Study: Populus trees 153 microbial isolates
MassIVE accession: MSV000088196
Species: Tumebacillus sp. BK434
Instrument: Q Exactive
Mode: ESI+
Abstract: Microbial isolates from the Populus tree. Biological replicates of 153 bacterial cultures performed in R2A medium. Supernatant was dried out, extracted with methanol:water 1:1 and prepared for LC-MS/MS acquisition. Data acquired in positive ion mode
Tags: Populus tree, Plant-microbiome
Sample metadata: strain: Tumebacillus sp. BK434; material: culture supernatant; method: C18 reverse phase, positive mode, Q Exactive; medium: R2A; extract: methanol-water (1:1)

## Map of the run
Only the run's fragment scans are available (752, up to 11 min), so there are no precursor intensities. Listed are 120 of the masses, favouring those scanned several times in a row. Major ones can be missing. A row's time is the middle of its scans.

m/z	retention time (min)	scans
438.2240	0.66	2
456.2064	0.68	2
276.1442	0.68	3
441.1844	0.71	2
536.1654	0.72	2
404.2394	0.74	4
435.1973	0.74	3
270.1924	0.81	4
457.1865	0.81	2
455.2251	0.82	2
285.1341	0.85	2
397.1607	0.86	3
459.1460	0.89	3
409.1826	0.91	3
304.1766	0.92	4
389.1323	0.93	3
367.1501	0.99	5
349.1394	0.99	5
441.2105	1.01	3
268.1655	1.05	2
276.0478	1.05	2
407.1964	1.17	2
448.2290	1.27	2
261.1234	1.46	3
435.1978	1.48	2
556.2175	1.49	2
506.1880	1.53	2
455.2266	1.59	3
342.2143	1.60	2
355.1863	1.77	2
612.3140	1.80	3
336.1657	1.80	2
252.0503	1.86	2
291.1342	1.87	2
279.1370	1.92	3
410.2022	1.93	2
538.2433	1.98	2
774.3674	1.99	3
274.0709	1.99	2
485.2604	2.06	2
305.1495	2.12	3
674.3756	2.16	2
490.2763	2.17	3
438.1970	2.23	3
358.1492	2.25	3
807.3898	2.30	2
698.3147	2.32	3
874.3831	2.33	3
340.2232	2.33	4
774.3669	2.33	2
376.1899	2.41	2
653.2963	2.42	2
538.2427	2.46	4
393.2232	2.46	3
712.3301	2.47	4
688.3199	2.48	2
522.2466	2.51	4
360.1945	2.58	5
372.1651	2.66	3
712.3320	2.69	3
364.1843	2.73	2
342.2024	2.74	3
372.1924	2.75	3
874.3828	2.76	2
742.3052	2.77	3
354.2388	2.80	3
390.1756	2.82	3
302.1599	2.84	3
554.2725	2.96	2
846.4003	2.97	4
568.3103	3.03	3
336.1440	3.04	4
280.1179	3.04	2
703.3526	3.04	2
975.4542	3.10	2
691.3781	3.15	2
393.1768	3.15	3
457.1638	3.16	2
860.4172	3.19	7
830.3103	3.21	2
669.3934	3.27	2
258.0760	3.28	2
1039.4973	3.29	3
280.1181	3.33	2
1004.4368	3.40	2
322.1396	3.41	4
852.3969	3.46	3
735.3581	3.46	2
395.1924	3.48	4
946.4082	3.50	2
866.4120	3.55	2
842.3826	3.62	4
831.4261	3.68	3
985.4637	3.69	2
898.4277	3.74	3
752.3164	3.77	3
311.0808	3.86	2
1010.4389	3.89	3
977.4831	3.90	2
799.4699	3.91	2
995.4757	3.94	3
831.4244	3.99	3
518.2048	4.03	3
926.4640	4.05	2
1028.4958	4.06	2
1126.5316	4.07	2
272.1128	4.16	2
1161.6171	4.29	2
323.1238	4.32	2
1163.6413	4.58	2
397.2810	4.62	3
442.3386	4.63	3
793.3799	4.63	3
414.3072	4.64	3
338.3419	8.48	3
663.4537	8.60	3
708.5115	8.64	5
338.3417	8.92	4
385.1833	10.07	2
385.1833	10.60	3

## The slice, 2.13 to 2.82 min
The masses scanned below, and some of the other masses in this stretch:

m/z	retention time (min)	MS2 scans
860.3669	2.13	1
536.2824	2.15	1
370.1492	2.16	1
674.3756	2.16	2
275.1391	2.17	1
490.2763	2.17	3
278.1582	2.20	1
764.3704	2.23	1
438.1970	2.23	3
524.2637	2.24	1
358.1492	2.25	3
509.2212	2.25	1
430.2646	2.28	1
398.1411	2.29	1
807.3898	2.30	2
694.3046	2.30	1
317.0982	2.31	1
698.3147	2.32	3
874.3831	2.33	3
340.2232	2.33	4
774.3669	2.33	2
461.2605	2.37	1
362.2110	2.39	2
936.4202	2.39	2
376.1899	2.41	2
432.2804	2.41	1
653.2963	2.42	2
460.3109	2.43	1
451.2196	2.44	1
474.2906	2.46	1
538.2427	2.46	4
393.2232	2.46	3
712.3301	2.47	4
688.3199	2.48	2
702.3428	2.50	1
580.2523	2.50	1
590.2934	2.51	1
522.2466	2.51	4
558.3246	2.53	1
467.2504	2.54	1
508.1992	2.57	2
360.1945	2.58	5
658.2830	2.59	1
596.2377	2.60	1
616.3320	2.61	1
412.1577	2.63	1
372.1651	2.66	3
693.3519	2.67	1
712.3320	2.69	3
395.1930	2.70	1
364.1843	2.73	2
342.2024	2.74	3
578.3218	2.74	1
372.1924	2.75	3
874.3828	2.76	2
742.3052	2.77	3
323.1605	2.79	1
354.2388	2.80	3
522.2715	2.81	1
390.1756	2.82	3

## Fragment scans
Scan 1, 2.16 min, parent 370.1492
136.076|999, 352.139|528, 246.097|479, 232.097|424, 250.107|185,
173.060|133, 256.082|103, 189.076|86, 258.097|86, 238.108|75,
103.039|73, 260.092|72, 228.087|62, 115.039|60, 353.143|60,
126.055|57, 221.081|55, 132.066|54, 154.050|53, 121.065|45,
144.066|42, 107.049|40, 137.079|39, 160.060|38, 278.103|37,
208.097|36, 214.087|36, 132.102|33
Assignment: Ion formula C17H24NO8+; adduct and structure open.
Annotated peaks:
  352.139 = C17H22NO7+ (H2O lost)
  260.092 = C14H14NO4+
  258.097 = C11H16NO6+ (C6H8O2 lost)
  256.082 = C11H14NO6+ (C6H10O2 lost)
  250.107 = C13H16NO4+ (C4H8O4 lost)
  246.097 = C10H16NO6+ (C7H8O2 lost)
  238.108 = C12H16NO4+ (C5H8O4 lost)
  232.097 = C13H14NO3+ (C4H10O5 lost)
  228.087 = C10H14NO5+ (C7H10O3 lost)
  221.081 = C12H13O4+ (C5H11NO4 lost)
  189.076 = C8H13O5+ (C9H11NO3 lost)
  173.060 = C11H9O2+ (C6H15NO6 lost)
  154.050 = C7H8NO3+
  144.066 = C6H10NO3+
  136.076 = C8H10NO+
  132.066 = C5H10NO3+
  126.055 = C6H8NO2+
  121.065 = C8H9O+
  115.039 = C5H7O3+
  107.049 = C7H7O+
  103.039 = C4H7O3+

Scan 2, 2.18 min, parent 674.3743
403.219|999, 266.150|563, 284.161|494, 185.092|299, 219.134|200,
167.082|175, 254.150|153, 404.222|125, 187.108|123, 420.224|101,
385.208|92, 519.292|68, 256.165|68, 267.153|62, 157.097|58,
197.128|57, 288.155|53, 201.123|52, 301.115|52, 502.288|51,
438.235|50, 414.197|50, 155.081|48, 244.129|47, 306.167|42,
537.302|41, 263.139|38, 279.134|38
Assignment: Fragments with one fitting formula: 167.082 C8H11N2O2+, 157.097 C7H13N2O2+.

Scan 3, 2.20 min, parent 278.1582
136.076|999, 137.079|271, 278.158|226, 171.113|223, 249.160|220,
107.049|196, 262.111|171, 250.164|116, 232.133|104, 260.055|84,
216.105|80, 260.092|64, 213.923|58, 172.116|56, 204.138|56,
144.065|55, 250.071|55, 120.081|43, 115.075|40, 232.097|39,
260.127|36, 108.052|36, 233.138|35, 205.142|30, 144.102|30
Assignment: Ion formula probably C15H21N2O3+. What was isolated is the M+1 isotope of that ion.

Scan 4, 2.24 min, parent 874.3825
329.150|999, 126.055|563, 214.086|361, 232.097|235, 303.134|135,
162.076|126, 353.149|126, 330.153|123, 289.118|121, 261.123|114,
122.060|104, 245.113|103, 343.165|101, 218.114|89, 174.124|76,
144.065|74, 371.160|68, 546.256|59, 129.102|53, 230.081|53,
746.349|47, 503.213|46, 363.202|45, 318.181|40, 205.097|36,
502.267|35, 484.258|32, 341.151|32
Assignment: Fragments with one fitting formula: 174.124 C7H16N3O2+, 144.065 C6H10NO3+, 129.102 C6H13N2O+, 126.055 C6H8NO2+, 122.060 C7H8NO+.

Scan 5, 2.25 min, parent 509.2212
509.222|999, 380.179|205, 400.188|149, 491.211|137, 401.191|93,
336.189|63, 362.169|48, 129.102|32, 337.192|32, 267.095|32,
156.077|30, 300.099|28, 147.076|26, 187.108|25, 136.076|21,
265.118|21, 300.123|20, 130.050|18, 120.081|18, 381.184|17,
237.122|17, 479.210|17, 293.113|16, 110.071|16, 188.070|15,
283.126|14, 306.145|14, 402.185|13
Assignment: Ion C21H34N4NaO9+, likely [M+Na]+ of C21H34N4O9; structure open.
Annotated peaks:
  509.222 = precursor
  491.211 = C21H32N4NaO8+ (H2O lost)
  479.210 = C20H32N4NaO8+ (CH2O lost)
  402.185 = C15H29N3NaO8+ (C6H5NO lost)
  380.179 = C16H27N3NaO6+ (C5H7NO3 lost)
  362.169 = C16H25N3NaO5+ (C5H9NO4 lost)
  336.189 = C15H27N3NaO4+ (C6H7NO5 lost)
  306.145 = C15H20N3O4+
  293.113 = C14H17N2O5+
  267.095 = C10H16N2NaO5+
  265.118 = C13H17N2O4+
  237.122 = C10H18N2NaO3+
  188.070 = C11H10NO2+
  187.108 = C8H15N2O3+
  156.077 = C6H10N3O2+
  147.076 = C5H11N2O3+
  136.076 = C8H10NO+
  130.050 = C5H8NO3+
  129.102 = C6H13N2O+
  120.081 = C8H10N+
  110.071 = C5H8N3+

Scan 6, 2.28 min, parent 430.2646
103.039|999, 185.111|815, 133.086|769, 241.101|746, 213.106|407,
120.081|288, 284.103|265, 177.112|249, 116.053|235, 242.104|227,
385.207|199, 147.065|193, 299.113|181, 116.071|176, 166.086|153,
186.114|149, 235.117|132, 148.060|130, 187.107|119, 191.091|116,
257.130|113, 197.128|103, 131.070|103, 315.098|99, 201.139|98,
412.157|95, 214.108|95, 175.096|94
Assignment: Ion formula C18H40NO10+; adduct and structure open.
Annotated peaks:
  385.207 = C16H33O10+ (C2H7N lost)
  235.117 = C10H19O6+
  191.091 = C8H15O5+
  177.112 = C8H17O4+
  175.096 = C8H15O4+
  166.086 = C9H12NO2+
  147.065 = C6H11O4+
  133.086 = C6H13O3+
  131.070 = C6H11O3+
  103.039 = C4H7O3+

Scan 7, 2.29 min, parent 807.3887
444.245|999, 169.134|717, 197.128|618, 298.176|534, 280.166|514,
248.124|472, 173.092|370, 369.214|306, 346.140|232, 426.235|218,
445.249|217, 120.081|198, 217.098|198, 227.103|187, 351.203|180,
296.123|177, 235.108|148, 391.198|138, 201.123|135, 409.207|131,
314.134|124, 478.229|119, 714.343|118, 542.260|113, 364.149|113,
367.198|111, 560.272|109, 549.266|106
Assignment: Fragments with one fitting formula: 173.092 C7H13N2O3+, 169.134 C9H17N2O+, 120.081 C8H10N+.

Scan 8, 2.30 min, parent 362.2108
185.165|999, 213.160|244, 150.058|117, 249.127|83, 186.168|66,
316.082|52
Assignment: Ion C16H32N3O4S+, likely [M+H]+ of C16H31N3O4S; structure open.
Annotated peaks:
  249.127 = C10H21N2O3S+ (C6H11NO lost)
  213.160 = C11H21N2O2+ (C5H11NO2S lost)
  185.165 = C10H21N2O+ (C6H11NO3S lost)
  150.058 = C5H12NO2S+

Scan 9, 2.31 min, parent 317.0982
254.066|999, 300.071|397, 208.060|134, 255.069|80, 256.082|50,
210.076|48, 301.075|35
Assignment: Ion formula C12H17N2O8+; adduct and structure open.
Annotated peaks:
  300.071 = C12H14NO8+ (NH3 lost)
  256.082 = C11H14NO6+ (CH3NO2 lost)
  254.066 = C11H12NO6+ (CH5NO2 lost)
  210.076 = C10H12NO4+ (C2H5NO4 lost)
  208.060 = C10H10NO4+ (C2H7NO4 lost)

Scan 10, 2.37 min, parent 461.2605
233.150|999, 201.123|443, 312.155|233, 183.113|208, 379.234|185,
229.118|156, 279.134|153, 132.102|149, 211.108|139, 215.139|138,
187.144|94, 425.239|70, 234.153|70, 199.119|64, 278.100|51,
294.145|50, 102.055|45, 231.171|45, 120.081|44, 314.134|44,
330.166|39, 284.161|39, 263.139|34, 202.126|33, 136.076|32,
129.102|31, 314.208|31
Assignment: Ion C20H37N4O8+, likely [M+H]+ of C20H36N4O8; structure open.
Annotated peaks:
  425.239 = C20H33N4O6+ (2 H2O lost)
  312.155 = C14H22N3O5+ (C6H15NO3 lost)
  233.150 = C10H21N2O4+
  231.171 = C11H23N2O3+
  229.118 = C10H17N2O4+
  215.139 = C10H19N2O3+
  211.108 = C10H15N2O3+
  201.123 = C9H17N2O3+
  199.119 = C8H15N4O2+
  187.144 = C9H19N2O2+
  183.113 = C9H15N2O2+
  132.102 = C6H14NO2+
  120.081 = C8H10N+
  102.055 = C4H8NO2+

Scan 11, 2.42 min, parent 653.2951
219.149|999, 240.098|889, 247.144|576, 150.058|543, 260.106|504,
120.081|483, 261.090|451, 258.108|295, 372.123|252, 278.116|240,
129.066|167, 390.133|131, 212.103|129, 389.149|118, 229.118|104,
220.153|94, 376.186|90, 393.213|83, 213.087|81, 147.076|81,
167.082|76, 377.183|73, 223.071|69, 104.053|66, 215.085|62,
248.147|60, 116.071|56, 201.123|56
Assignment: Ion formula probably C29H45N6O9S+.
Annotated peaks:
  390.133 = C15H24N3O7S+
  389.149 = C15H25N4O6S+
  377.183 = C18H25N4O5+
  372.123 = C15H22N3O6S+
  258.108 = C10H16N3O5+
  247.144 = C14H19N2O2+
  240.098 = C10H14N3O4+
  229.118 = C10H17N2O4+
  223.071 = C10H11N2O4+
  219.149 = C13H19N2O+
  213.087 = C9H13N2O4+
  212.103 = C9H14N3O3+
  201.123 = C9H17N2O3+
  167.082 = C8H11N2O2+
  150.058 = C5H12NO2S+
  147.076 = C5H11N2O3+
  129.066 = C5H9N2O2+
  120.081 = C8H10N+
  116.071 = C5H10NO2+
  104.053 = C4H10NS+

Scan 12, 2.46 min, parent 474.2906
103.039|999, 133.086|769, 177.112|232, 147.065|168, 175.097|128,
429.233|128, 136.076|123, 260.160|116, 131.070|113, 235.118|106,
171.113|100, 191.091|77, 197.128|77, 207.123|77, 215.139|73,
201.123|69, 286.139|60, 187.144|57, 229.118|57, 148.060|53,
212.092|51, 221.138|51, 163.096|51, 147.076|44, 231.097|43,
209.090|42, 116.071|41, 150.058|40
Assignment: Ion C20H44NO11+, likely [M+NH4]+ of C20H40O11; structure open.
Annotated peaks:
  429.233 = C18H37O11+ (C2H7N lost)
  235.118 = C10H19O6+
  221.138 = C10H21O5+
  212.092 = C10H14NO4+
  207.123 = C9H19O5+
  191.091 = C8H15O5+
  177.112 = C8H17O4+
  175.097 = C8H15O4+
  163.096 = C7H15O4+
  147.065 = C6H11O4+
  133.086 = C6H13O3+
  131.070 = C6H11O3+
  103.039 = C4H7O3+

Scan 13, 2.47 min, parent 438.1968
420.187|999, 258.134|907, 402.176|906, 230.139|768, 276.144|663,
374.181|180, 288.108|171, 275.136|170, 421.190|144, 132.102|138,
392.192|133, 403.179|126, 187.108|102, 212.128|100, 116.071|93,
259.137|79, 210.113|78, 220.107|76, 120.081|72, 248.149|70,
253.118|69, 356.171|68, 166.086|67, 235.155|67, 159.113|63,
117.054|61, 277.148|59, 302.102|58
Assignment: Ion formula C18H32NO11+; adduct and structure open.
Annotated peaks:
  420.187 = C18H30NO10+ (H2O lost)
  402.176 = C18H28NO9+ (2 H2O lost)
  392.192 = C17H30NO9+ (CH2O2 lost)
  374.181 = C17H28NO8+ (CH2O2 + H2O lost)
  356.171 = C17H26NO7+
  288.108 = C12H18NO7+ (C6H14O4 lost)
  276.144 = C12H22NO6+ (C6H10O5 lost)
  258.134 = C12H20NO5+ (C6H12O6 lost)
  248.149 = C11H22NO5+ (C7H10O6 lost)
  230.139 = C11H20NO4+
  212.128 = C11H18NO3+
  210.113 = C11H16NO3+
  166.086 = C9H12NO2+
  132.102 = C6H14NO2+
  120.081 = C8H10N+
  117.054 = C5H9O3+
  116.071 = C5H10NO2+

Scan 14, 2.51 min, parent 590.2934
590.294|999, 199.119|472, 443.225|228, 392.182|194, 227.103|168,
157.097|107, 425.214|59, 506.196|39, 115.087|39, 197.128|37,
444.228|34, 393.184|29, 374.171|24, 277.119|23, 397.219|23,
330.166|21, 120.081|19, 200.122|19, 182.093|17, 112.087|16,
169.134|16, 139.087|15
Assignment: Ion C27H40N7O8+, likely [M+H]+ of C27H39N7O8; structure open.
Annotated peaks:
  590.294 = precursor
  443.225 = C18H31N6O7+ (C9H9NO lost)
  425.214 = C18H29N6O6+ (C9H11NO2 lost)
  397.219 = C17H29N6O5+ (C10H11NO3 lost)
  392.182 = C19H26N3O6+ (C8H14N4O2 lost)
  374.171 = C19H24N3O5+
  277.119 = C14H17N2O4+
  227.103 = C10H15N2O4+
  199.119 = C8H15N4O2+
  197.128 = C10H17N2O2+
  157.097 = C7H13N2O2+
  120.081 = C8H10N+
  115.087 = C5H11N2O+
Possible structures for C27H39N7O8 [M+H]+ (probability):
  CC(=O)NC(CCCNC(=N)N)C(=O)N1CCCC1C(=O)NC(CCC(=O)O)C(=O)NC(Cc1ccccc1)C(=O)O (in silico), p=0.10
  other, p=0.90

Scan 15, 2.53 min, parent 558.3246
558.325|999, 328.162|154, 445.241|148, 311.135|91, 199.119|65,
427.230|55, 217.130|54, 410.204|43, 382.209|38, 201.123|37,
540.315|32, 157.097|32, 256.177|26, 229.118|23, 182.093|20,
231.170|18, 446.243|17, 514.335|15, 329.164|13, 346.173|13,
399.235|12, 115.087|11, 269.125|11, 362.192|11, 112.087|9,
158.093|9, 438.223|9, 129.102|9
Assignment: Ion C24H44N7O8+, likely [M+H]+ of C24H43N7O8; structure open.
Annotated peaks:
  558.325 = precursor
  540.315 = C24H42N7O7+ (H2O lost)
  514.335 = C23H44N7O6+ (CO2 lost)
  445.241 = C18H33N6O7+ (C6H11NO lost)
  427.230 = C18H31N6O6+ (C6H13NO2 lost)
  410.204 = C18H28N5O6+ (C6H16N2O2 lost)
  399.235 = C17H31N6O5+ (C7H13NO3 lost)
  382.209 = C17H28N5O5+ (C7H16N2O3 lost)
  362.192 = C15H28N3O7+ (C9H16N4O lost)
  346.173 = C13H24N5O6+
  328.162 = C13H22N5O5+
  311.135 = C13H19N4O5+
  269.125 = C11H17N4O4+
  256.177 = C11H22N5O2+
  231.170 = C11H23N2O3+
  229.118 = C10H17N2O4+
  217.130 = C8H17N4O3+
  201.123 = C9H17N2O3+
  199.119 = C8H15N4O2+
  182.093 = C8H12N3O2+
  158.093 = C6H12N3O2+
  157.097 = C7H13N2O2+
  129.102 = C6H13N2O+
  115.087 = C5H11N2O+
  112.087 = C5H10N3+

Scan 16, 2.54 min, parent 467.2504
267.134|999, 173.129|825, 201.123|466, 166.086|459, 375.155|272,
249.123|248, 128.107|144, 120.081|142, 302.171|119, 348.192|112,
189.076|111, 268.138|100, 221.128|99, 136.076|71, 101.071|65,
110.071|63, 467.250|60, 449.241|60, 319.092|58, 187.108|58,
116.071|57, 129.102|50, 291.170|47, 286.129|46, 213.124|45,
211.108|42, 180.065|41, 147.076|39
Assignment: Ion C22H35N4O7+, likely [M+H]+ of C22H34N4O7; structure open.
Annotated peaks:
  467.250 = precursor
  449.241 = C22H33N4O6+ (H2O lost)
  375.155 = C19H23N2O6+
  348.192 = C18H26N3O4+ (C4H9NO3 lost)
  302.171 = C13H24N3O5+ (C9H11NO2 lost)
  291.170 = C16H23N2O3+ (C6H12N2O4 lost)
  286.129 = C13H20NO6+ (C9H15N3O lost)
  267.134 = C13H19N2O4+
  249.123 = C13H17N2O3+
  221.128 = C12H17N2O2+
  213.124 = C10H17N2O3+
  211.108 = C10H15N2O3+
  201.123 = C9H17N2O3+
  189.076 = C8H13O5+
  187.108 = C8H15N2O3+
  180.065 = C9H10NO3+
  173.129 = C8H17N2O2+
  166.086 = C9H12NO2+
  136.076 = C8H10NO+
  129.102 = C6H13N2O+
  128.107 = C7H14NO+
  120.081 = C8H10N+
  116.071 = C5H10NO2+
  110.071 = C5H8N3+
  101.071 = C4H9N2O+

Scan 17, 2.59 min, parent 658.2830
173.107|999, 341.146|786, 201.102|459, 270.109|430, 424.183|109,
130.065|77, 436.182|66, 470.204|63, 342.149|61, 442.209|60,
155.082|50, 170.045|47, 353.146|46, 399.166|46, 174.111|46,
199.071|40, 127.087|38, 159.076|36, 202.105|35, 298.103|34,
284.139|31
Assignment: Ion C30H40N7O10+, likely [M+H]+ of C30H39N7O10; structure open.
Annotated peaks:
  436.182 = C19H26N5O7+
  424.183 = C18H26N5O7+
  353.146 = C15H21N4O6+
  270.109 = C11H16N3O5+
  201.102 = C12H13N2O+
  199.071 = C8H11N2O4+
  173.107 = C11H13N2+
  170.045 = C7H8NO4+
  155.082 = C7H11N2O2+
  130.065 = C9H8N+

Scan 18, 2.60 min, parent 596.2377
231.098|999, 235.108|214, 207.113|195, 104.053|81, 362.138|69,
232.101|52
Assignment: Ion C26H38N5O9S+, likely [M+H]+ of C26H37N5O9S; structure open. Likely class: Polypeptides.
Annotated peaks:
  362.138 = C14H24N3O6S+
  235.108 = C12H15N2O3+
  231.098 = C9H15N2O5+
  207.113 = C11H15N2O2+
  104.053 = C4H10NS+

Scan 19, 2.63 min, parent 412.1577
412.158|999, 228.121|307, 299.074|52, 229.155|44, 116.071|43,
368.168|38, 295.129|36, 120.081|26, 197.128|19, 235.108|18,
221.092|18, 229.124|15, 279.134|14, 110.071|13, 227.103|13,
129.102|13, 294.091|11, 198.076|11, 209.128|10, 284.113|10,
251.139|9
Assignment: Ion C17H27NNaO9+, likely [M+Na]+ of C17H27NO9; structure open. Another ion of the same compound would help confirm this.
Annotated peaks:
  412.158 = precursor
  368.168 = C16H27NNaO7+ (CO2 lost)
  299.074 = C11H16NaO8+ (C6H11NO lost)
  228.121 = C9H19NNaO4+ (C8H8O5 lost)
  120.081 = C8H10N+
  116.071 = C5H10NO2+

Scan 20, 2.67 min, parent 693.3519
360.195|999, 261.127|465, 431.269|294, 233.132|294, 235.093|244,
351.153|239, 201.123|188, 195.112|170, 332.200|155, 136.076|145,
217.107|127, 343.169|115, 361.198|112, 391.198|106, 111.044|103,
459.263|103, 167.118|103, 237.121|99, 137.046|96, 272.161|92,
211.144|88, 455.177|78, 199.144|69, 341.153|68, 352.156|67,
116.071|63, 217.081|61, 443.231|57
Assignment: Fragments with one fitting formula: 167.118 C9H15N2O+, 136.076 C8H10NO+, 116.071 C5H10NO2+, 111.044 C6H7O2+.

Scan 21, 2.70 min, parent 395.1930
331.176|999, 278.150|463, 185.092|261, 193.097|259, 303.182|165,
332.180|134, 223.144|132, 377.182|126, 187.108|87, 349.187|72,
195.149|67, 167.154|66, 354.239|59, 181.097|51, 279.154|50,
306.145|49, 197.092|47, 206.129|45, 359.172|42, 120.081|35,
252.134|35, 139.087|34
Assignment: Ion C18H27N4O6+, likely [M+H]+ of C18H26N4O6; structure open.
Annotated peaks:
  377.182 = C18H25N4O5+ (H2O lost)
  359.172 = C18H23N4O4+ (2 H2O lost)
  349.187 = C17H25N4O4+ (CH2O2 lost)
  331.176 = C17H23N4O3+ (CH2O2 + H2O lost)
  306.145 = C15H20N3O4+ (C3H7NO2 lost)
  278.150 = C14H20N3O3+ (C4H7NO3 lost)
  223.144 = C12H19N2O2+ (C6H8N2O4 lost)
  206.129 = C11H16N3O+ (C7H11NO5 lost)
  197.092 = C9H13N2O3+ (C9H14N2O3 lost)
  195.149 = C11H19N2O+
  193.097 = C10H13N2O2+
  187.108 = C8H15N2O3+
  185.092 = C8H13N2O3+
  181.097 = C9H13N2O2+
  167.154 = C10H19N2+

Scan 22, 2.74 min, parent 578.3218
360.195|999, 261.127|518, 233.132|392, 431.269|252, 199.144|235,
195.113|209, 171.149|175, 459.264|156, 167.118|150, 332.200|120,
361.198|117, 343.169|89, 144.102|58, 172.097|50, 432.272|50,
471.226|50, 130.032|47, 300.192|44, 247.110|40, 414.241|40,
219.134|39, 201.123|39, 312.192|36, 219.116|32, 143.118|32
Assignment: Fragments with one fitting formula: 172.097 C8H14NO3+, 171.149 C9H19N2O+, 167.118 C9H15N2O+, 144.102 C7H14NO2+.

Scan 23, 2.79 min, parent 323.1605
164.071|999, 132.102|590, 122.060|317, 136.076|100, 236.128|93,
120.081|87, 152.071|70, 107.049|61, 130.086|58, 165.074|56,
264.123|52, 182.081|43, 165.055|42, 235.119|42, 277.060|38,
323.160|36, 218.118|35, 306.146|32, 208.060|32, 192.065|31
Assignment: Ion C16H23N2O5+, likely [M+H]+ of C16H22N2O5; structure open.
Annotated peaks:
  323.160 = precursor
  264.123 = C14H18NO4+ (C2H5NO lost)
  236.128 = C13H18NO3+ (C3H5NO2 lost)
  182.081 = C9H12NO3+ (C7H11NO2 lost)
  165.055 = C9H9O3+ (C7H14N2O2 lost)
  164.071 = C9H10NO2+ (C7H13NO3 lost)
  152.071 = C8H10NO2+ (C8H13NO3 lost)
  136.076 = C8H10NO+ (C8H13NO4 lost)
  132.102 = C6H14NO2+ (C10H9NO3 lost)
  130.086 = C6H12NO2+ (C10H11NO3 lost)
  122.060 = C7H8NO+
  120.081 = C8H10N+
  107.049 = C7H7O+

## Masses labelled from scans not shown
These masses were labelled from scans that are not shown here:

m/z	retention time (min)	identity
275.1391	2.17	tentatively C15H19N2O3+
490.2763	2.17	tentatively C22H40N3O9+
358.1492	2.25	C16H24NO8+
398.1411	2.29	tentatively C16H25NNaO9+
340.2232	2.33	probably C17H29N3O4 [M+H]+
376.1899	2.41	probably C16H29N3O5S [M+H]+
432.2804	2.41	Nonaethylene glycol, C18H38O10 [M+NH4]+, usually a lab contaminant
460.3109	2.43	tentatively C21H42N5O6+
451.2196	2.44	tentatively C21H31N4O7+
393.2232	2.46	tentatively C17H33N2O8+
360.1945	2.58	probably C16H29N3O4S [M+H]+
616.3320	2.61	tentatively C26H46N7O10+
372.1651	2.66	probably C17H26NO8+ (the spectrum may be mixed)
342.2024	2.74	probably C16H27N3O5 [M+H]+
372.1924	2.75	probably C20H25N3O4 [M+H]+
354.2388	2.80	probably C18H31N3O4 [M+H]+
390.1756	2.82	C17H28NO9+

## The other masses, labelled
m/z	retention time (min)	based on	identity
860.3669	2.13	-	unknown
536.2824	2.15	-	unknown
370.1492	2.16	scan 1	C17H24NO8+
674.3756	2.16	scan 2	unknown
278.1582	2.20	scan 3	perhaps an isotope peak of C15H21N2O3+
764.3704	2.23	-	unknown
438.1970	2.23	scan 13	C18H32NO11+
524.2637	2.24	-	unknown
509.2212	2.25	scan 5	probably C21H34N4O9 [M+Na]+
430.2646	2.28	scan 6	C18H40NO10+
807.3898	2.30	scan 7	unknown
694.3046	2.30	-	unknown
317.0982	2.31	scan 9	C12H17N2O8+
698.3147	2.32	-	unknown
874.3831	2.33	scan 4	unknown
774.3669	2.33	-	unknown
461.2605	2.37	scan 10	probably C20H36N4O8 [M+H]+
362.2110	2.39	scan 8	probably C16H31N3O4S [M+H]+
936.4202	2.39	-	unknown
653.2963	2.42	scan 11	tentatively C29H45N6O9S+
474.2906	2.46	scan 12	probably C20H40O11 [M+NH4]+
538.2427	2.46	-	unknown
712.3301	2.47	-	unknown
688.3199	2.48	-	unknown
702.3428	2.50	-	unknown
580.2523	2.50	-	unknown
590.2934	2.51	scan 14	probably C27H39N7O8 [M+H]+
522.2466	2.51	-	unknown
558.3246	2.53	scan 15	probably C24H43N7O8 [M+H]+
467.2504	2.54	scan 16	probably C22H34N4O7 [M+H]+
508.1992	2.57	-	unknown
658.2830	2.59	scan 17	probably C30H39N7O10 [M+H]+
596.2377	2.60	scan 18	probably C26H37N5O9S [M+H]+
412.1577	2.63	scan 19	probably C17H27NO9 [M+Na]+
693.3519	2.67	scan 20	unknown
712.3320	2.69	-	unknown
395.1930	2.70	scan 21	probably C18H26N4O6 [M+H]+
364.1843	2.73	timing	probably [M+Na]+ of the molecule that gives 342.2024 (C16H27N3O5)
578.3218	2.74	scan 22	unknown
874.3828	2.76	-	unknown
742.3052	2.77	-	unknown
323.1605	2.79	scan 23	probably C16H22N2O5 [M+H]+
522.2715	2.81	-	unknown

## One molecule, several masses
- At 2.74 min, 2 masses probably come from one molecule, C16H27N3O5: 342.2024 [M+H]+ and 364.1843 [M+Na]+.